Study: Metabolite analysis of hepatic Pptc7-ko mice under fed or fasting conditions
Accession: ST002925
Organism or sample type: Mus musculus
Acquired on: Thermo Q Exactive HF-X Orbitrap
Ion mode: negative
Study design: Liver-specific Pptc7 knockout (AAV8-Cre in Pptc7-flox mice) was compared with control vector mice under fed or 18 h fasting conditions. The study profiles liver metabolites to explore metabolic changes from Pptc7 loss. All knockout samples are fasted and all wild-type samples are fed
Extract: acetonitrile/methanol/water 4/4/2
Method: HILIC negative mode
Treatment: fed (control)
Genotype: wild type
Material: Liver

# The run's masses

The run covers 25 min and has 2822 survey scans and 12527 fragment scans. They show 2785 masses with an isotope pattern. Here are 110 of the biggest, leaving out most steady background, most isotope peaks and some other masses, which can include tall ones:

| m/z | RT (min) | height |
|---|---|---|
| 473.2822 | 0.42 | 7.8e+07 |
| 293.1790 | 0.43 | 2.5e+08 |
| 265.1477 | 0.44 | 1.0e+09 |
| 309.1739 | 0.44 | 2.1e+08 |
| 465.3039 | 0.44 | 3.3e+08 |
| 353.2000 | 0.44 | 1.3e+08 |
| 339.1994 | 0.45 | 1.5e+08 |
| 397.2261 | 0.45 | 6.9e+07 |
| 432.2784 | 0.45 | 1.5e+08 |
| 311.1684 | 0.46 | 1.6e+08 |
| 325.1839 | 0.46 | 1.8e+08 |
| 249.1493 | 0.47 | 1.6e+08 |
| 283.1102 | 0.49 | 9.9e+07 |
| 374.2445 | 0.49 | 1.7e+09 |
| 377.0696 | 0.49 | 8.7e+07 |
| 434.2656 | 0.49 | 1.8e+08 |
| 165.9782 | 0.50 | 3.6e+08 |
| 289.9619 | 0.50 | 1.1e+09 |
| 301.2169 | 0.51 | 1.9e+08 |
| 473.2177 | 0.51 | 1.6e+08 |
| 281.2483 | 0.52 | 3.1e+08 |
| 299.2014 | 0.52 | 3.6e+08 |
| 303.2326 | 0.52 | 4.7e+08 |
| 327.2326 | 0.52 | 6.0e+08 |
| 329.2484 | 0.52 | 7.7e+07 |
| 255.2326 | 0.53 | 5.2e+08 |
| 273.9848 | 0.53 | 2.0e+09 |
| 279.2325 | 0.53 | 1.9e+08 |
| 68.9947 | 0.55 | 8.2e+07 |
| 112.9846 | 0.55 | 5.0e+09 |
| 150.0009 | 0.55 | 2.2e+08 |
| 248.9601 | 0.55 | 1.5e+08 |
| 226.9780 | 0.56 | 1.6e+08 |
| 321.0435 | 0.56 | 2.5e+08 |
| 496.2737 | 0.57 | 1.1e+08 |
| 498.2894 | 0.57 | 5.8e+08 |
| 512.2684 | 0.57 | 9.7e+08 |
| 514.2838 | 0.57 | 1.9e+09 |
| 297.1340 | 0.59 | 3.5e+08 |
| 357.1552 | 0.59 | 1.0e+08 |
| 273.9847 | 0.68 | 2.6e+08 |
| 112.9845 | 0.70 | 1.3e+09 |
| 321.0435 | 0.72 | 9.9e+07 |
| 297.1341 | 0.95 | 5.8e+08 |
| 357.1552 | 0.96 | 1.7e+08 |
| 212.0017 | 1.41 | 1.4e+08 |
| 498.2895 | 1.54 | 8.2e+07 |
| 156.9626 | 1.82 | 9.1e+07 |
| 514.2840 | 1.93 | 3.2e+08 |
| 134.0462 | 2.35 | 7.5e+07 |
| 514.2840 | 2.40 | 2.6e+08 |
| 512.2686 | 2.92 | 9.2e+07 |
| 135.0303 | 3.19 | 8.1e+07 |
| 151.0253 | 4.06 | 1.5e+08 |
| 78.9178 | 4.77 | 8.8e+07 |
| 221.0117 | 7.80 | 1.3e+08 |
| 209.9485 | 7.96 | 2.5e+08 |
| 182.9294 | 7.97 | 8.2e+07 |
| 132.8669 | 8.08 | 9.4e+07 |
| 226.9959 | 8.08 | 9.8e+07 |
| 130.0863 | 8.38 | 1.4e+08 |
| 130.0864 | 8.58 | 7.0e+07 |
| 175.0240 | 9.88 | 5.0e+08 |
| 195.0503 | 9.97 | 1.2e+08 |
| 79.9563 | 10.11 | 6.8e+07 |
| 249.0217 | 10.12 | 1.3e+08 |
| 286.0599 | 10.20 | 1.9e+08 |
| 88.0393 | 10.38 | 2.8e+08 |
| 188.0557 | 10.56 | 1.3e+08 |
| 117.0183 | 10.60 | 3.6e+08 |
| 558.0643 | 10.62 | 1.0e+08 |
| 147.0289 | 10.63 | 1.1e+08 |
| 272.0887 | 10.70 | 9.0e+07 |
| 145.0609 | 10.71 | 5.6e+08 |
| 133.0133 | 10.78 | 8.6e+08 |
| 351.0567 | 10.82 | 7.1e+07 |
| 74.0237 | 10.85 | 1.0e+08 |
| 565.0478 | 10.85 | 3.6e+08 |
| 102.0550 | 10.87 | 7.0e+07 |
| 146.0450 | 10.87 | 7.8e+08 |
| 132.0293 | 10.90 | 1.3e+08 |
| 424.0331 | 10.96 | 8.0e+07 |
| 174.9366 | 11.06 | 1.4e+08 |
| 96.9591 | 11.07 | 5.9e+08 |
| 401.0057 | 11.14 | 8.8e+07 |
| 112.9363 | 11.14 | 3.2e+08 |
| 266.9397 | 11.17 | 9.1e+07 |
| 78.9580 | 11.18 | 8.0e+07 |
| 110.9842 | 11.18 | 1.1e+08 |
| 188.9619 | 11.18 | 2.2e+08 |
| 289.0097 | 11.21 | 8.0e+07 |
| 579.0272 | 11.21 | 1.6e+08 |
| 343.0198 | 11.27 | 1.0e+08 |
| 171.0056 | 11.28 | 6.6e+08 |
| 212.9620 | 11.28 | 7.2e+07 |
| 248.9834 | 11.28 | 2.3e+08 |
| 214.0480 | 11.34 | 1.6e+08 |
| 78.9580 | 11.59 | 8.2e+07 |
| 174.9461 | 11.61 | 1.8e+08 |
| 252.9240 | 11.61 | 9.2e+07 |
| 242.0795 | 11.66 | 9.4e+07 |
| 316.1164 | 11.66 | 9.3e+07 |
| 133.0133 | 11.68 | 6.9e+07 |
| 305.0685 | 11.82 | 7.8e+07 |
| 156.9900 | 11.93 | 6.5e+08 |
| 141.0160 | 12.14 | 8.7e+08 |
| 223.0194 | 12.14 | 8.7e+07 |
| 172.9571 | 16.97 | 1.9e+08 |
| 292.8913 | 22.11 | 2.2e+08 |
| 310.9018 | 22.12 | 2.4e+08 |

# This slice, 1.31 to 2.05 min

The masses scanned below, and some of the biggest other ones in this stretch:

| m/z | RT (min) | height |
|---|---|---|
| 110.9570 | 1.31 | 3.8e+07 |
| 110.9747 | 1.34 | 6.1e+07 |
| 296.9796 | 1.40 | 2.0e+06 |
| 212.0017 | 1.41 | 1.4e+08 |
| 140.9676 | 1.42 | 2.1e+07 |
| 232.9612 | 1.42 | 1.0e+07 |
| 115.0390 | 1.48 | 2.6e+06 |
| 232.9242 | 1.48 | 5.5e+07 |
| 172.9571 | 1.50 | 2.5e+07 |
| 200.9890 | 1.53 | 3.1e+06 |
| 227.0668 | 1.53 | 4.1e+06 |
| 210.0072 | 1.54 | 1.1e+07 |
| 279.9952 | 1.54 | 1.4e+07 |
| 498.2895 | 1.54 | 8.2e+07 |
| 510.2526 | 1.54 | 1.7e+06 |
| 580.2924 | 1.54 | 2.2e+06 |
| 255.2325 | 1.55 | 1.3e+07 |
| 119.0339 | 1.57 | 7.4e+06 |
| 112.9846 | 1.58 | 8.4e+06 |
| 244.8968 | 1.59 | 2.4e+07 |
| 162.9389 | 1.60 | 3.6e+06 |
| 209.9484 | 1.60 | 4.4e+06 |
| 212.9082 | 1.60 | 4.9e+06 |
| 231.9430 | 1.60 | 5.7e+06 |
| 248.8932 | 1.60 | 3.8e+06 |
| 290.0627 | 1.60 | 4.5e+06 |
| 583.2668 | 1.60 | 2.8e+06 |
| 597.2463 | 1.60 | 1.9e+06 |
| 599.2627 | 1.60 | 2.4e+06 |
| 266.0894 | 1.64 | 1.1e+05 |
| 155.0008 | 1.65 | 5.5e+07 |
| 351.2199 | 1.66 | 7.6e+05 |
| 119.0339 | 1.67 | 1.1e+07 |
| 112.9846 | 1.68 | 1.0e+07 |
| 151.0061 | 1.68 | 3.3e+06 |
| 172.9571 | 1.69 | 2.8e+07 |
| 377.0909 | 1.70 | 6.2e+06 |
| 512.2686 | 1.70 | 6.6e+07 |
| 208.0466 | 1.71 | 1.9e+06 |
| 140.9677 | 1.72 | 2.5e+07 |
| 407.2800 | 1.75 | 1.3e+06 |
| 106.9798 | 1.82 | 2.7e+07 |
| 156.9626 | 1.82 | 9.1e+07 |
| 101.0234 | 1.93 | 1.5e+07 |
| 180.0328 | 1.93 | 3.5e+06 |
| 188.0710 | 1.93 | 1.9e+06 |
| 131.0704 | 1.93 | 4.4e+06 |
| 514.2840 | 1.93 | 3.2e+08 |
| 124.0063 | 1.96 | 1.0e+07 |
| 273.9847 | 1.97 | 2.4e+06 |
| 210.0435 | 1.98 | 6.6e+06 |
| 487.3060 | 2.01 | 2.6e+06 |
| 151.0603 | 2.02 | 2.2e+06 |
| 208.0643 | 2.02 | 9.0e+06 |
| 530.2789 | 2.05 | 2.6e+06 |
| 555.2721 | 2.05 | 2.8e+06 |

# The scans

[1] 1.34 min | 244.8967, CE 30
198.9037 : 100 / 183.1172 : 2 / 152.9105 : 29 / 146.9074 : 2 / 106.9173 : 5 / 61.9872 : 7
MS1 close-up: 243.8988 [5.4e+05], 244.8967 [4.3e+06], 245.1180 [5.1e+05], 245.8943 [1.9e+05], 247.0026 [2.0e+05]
Likely inorganic or metal-containing ion. (p = 0.80)

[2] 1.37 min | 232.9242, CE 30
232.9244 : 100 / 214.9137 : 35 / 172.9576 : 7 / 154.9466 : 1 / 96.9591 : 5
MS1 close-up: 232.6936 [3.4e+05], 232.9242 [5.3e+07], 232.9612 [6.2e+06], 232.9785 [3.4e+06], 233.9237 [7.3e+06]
Likely inorganic or metal-containing ion. (p = 0.80)

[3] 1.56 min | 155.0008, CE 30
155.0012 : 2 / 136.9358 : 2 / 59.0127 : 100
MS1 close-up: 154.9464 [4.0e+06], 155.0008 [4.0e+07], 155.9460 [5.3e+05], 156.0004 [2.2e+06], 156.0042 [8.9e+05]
Tentative composition C3H7O5S-. This ion alone may not settle the call. (p = 0.70).
Annotated peaks: 59.0127 = C2H3O2- loss of CH4O3S; 155.0012 = C3H7O5S- precursor

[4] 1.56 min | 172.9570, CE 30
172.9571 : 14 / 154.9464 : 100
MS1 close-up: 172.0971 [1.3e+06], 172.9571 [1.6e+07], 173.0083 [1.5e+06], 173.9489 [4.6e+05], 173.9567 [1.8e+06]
Likely inorganic or metal-containing ion. (p = 0.80)

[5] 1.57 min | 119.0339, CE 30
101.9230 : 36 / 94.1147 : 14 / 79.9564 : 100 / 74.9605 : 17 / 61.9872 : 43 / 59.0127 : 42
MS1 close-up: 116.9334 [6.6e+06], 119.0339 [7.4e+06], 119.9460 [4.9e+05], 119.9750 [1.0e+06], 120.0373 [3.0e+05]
Tentative composition C4H7O4-. This ion alone may not settle the call.

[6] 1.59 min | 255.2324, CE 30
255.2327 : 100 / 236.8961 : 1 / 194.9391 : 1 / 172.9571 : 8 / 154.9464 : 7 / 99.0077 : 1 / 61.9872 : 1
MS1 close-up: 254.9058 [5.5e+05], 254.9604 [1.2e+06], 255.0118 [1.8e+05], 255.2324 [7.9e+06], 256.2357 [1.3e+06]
Likely formula C16H32O2 ([M-H]-, ion C16H31O2-).

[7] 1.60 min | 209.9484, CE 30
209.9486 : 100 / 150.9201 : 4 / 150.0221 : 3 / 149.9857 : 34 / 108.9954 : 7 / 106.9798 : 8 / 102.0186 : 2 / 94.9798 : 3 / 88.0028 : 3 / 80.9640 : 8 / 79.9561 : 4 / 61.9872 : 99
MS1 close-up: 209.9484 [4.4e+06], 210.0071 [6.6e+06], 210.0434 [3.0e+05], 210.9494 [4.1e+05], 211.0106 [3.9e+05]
Likely inorganic or metal-containing ion. (p = 0.80) The spectrum may be mixed.

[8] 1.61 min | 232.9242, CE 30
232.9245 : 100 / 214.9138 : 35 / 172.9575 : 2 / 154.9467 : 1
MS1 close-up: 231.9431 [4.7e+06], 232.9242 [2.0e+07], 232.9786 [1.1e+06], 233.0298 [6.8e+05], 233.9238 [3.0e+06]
Likely inorganic or metal-containing ion. (p = 0.80)

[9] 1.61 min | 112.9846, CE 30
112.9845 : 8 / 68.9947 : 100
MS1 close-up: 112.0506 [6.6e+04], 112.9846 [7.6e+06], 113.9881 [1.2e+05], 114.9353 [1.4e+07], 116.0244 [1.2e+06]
Likely Trifluoroacetic acid, O=C(O)C(F)(F)F (C2HF3O2, [M-H]-). (p = 0.77). Class: Carboxylic acids and derivatives. This scan alone may not settle the call.
Annotated peaks: 68.9947 = CF3- loss of CO2; 112.9845 = C2F3O2- precursor
Chance of each structure for C2HF3O2 [M-H]-: Trifluoroacetic acid, O=C(O)C(F)(F)F (77%); none of these (23%)

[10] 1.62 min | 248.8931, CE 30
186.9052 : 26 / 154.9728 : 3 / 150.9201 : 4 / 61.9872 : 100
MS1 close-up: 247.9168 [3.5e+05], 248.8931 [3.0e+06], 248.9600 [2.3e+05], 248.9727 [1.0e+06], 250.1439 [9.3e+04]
Likely inorganic or metal-containing ion. (p = 0.80)

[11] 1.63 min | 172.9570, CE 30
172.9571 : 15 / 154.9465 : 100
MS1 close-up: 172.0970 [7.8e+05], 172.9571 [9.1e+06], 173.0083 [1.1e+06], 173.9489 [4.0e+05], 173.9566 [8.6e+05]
Likely inorganic or metal-containing ion. (p = 0.80)

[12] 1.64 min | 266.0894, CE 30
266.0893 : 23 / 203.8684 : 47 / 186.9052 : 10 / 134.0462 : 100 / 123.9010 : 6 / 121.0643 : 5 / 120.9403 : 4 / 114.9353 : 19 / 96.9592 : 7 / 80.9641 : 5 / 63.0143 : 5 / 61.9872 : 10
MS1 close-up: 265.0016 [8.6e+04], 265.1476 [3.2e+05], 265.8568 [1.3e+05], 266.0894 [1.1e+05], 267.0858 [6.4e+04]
Likely formula C10H13N5O4 ([M-H]-, ion C10H12N5O4-). (p = 0.86) The spectrum may be mixed.
Annotated peaks: 134.0462 = C5H4N5- loss of C5H8O4; 266.0893 = C10H12N5O4- precursor
Chance of each structure for C10H13N5O4 [M-H]-: Adenosine, Nc1ncnc2c1ncn2C1OC(CO)C(O)C1O (46%); 2-(hydroxymethyl)-5-(2-imino-1H-purin-9-yl)oxolane-3,4-diol, N=c1nc2c(c[nH]1)ncn2C1OC(CO)C(O)C1O (3%); none of these (51%)

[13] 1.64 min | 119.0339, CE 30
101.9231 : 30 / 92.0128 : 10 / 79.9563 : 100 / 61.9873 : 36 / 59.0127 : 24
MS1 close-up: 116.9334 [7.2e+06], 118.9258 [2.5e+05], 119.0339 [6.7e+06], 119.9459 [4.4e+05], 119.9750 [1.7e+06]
Tentative composition C4H7O4-. This ion alone may not settle the call.

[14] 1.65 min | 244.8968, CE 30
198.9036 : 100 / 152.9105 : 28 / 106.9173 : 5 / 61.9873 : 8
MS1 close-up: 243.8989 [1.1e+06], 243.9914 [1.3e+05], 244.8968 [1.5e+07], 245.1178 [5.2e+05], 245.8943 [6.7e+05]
Likely inorganic or metal-containing ion. (p = 0.80)

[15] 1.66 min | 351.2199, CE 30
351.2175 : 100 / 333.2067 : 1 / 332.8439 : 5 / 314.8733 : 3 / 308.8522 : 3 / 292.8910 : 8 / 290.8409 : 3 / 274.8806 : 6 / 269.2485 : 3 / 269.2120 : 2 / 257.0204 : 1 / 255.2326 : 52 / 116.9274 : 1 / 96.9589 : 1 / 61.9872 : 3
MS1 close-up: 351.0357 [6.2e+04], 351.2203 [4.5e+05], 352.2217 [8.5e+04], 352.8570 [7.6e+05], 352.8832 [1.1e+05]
Candidate ion formulas, none certain: C17H35O5S-, score 0.45; C20H31O5-, score 0.24.

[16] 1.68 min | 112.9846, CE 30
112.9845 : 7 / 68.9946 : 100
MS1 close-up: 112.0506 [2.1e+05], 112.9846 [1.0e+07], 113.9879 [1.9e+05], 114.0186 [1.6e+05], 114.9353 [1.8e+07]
Likely Trifluoroacetic acid, O=C(O)C(F)(F)F (C2HF3O2, [M-H]-). (p = 0.77). Class: Carboxylic acids and derivatives. This scan alone may not settle the call.
Annotated peaks: 68.9946 = CF3- loss of CO2; 112.9845 = C2F3O2- precursor
Chance of each structure for C2HF3O2 [M-H]-: Trifluoroacetic acid, O=C(O)C(F)(F)F (77%); none of these (23%)

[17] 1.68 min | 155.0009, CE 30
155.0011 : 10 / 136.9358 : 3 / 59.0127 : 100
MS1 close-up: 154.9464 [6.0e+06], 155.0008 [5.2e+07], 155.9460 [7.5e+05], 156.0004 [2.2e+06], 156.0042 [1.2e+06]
Candidate ion formulas, none certain: C3H7O5S-, score 0.78. Top candidate: [M-H]- of C3H8O5S.

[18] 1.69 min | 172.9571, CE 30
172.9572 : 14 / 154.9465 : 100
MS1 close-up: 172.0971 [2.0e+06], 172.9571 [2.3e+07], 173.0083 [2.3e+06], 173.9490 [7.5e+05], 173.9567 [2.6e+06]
Likely inorganic or metal-containing ion. (p = 0.80)

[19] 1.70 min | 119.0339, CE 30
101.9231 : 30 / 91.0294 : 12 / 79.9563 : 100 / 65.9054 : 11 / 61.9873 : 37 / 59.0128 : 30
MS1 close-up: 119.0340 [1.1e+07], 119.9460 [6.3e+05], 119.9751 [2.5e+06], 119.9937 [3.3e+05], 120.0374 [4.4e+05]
Tentative composition C4H7O4-. This ion alone may not settle the call.

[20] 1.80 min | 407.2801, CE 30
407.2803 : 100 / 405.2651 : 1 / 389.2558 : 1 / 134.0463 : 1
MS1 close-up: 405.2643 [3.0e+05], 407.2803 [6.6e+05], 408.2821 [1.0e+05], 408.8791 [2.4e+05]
Tentative composition C24H39O5-. This scan alone may not settle the call.

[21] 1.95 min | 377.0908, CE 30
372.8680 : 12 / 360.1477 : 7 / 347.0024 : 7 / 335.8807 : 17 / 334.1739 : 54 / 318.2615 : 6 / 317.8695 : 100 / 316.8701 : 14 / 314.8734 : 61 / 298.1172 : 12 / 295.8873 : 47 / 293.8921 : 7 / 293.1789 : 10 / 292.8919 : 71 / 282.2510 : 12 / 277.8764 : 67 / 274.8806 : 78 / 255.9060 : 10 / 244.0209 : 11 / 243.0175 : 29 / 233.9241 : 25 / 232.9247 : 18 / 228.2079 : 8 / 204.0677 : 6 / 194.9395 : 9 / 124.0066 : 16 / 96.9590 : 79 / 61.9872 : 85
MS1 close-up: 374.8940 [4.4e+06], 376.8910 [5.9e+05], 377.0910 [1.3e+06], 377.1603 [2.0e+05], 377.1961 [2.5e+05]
No confident match or formula.

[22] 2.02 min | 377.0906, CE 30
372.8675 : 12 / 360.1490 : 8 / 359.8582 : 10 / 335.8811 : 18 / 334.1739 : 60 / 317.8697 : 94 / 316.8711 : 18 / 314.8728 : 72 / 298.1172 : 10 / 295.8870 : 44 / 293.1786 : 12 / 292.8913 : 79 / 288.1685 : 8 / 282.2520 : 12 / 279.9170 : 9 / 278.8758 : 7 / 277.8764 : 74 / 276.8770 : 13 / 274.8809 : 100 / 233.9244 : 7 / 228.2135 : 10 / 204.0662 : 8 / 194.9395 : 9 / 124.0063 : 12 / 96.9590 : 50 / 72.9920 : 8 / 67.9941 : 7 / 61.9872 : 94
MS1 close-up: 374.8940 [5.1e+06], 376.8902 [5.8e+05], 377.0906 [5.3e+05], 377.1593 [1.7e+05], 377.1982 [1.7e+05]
Unknown. The spectrum may be mixed.

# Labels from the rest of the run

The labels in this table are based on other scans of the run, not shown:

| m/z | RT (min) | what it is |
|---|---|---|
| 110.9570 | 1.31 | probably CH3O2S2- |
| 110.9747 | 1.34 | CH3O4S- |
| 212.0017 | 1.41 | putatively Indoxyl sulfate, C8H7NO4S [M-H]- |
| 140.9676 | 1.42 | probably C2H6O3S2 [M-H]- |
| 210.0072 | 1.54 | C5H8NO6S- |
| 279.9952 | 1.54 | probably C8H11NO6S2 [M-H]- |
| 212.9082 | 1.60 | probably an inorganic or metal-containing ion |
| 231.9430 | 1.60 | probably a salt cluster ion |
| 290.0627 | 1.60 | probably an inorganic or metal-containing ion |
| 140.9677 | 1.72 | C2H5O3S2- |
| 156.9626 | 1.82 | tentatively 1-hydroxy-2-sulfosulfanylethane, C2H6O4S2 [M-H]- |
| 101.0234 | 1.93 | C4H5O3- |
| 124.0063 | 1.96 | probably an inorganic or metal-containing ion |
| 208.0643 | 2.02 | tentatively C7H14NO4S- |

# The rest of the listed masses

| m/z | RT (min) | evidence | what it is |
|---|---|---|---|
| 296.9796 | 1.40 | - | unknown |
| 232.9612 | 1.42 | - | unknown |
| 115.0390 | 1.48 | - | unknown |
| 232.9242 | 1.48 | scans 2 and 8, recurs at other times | probably an inorganic or metal-containing ion (perhaps background, or a peak's tail) |
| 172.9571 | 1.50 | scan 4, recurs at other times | probably an inorganic or metal-containing ion (perhaps background, or a peak's tail) |
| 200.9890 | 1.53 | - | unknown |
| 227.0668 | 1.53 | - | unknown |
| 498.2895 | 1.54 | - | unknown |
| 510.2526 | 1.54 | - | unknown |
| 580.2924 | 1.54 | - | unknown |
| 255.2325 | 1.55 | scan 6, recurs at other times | probably C16H32O2 [M-H]- (perhaps background, or a peak's tail) |
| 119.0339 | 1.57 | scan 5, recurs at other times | tentatively C4H7O4- (perhaps background, or a peak's tail) |
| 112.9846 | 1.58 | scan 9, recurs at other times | likely Trifluoroacetic acid, C2HF3O2 [M-H]-, usually a lab contaminant (perhaps background, or a peak's tail) |
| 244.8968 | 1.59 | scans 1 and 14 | probably an inorganic or metal-containing ion |
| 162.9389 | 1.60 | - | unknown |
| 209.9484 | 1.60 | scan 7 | probably an inorganic or metal-containing ion |
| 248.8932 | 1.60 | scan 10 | probably an inorganic or metal-containing ion |
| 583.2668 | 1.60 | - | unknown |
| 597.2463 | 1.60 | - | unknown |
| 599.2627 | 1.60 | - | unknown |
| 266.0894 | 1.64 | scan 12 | probably C10H13N5O4 [M-H]- (the spectrum may be mixed) |
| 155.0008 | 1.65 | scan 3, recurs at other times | tentatively C3H7O5S- (perhaps background, or a peak's tail) |
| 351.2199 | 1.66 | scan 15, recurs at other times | unknown (perhaps background, or a peak's tail) |
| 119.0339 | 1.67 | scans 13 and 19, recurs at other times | tentatively C4H7O4- (perhaps background, or a peak's tail) |
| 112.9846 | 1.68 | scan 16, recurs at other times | likely Trifluoroacetic acid, C2HF3O2 [M-H]-, usually a lab contaminant (perhaps background, or a peak's tail) |
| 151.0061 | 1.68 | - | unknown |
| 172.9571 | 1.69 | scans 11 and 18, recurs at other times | probably an inorganic or metal-containing ion (perhaps background, or a peak's tail) |
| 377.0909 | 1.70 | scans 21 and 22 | unknown |
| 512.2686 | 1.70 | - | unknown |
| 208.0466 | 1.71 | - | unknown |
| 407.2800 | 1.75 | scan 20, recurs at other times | tentatively C24H39O5- (perhaps background, or a peak's tail) |
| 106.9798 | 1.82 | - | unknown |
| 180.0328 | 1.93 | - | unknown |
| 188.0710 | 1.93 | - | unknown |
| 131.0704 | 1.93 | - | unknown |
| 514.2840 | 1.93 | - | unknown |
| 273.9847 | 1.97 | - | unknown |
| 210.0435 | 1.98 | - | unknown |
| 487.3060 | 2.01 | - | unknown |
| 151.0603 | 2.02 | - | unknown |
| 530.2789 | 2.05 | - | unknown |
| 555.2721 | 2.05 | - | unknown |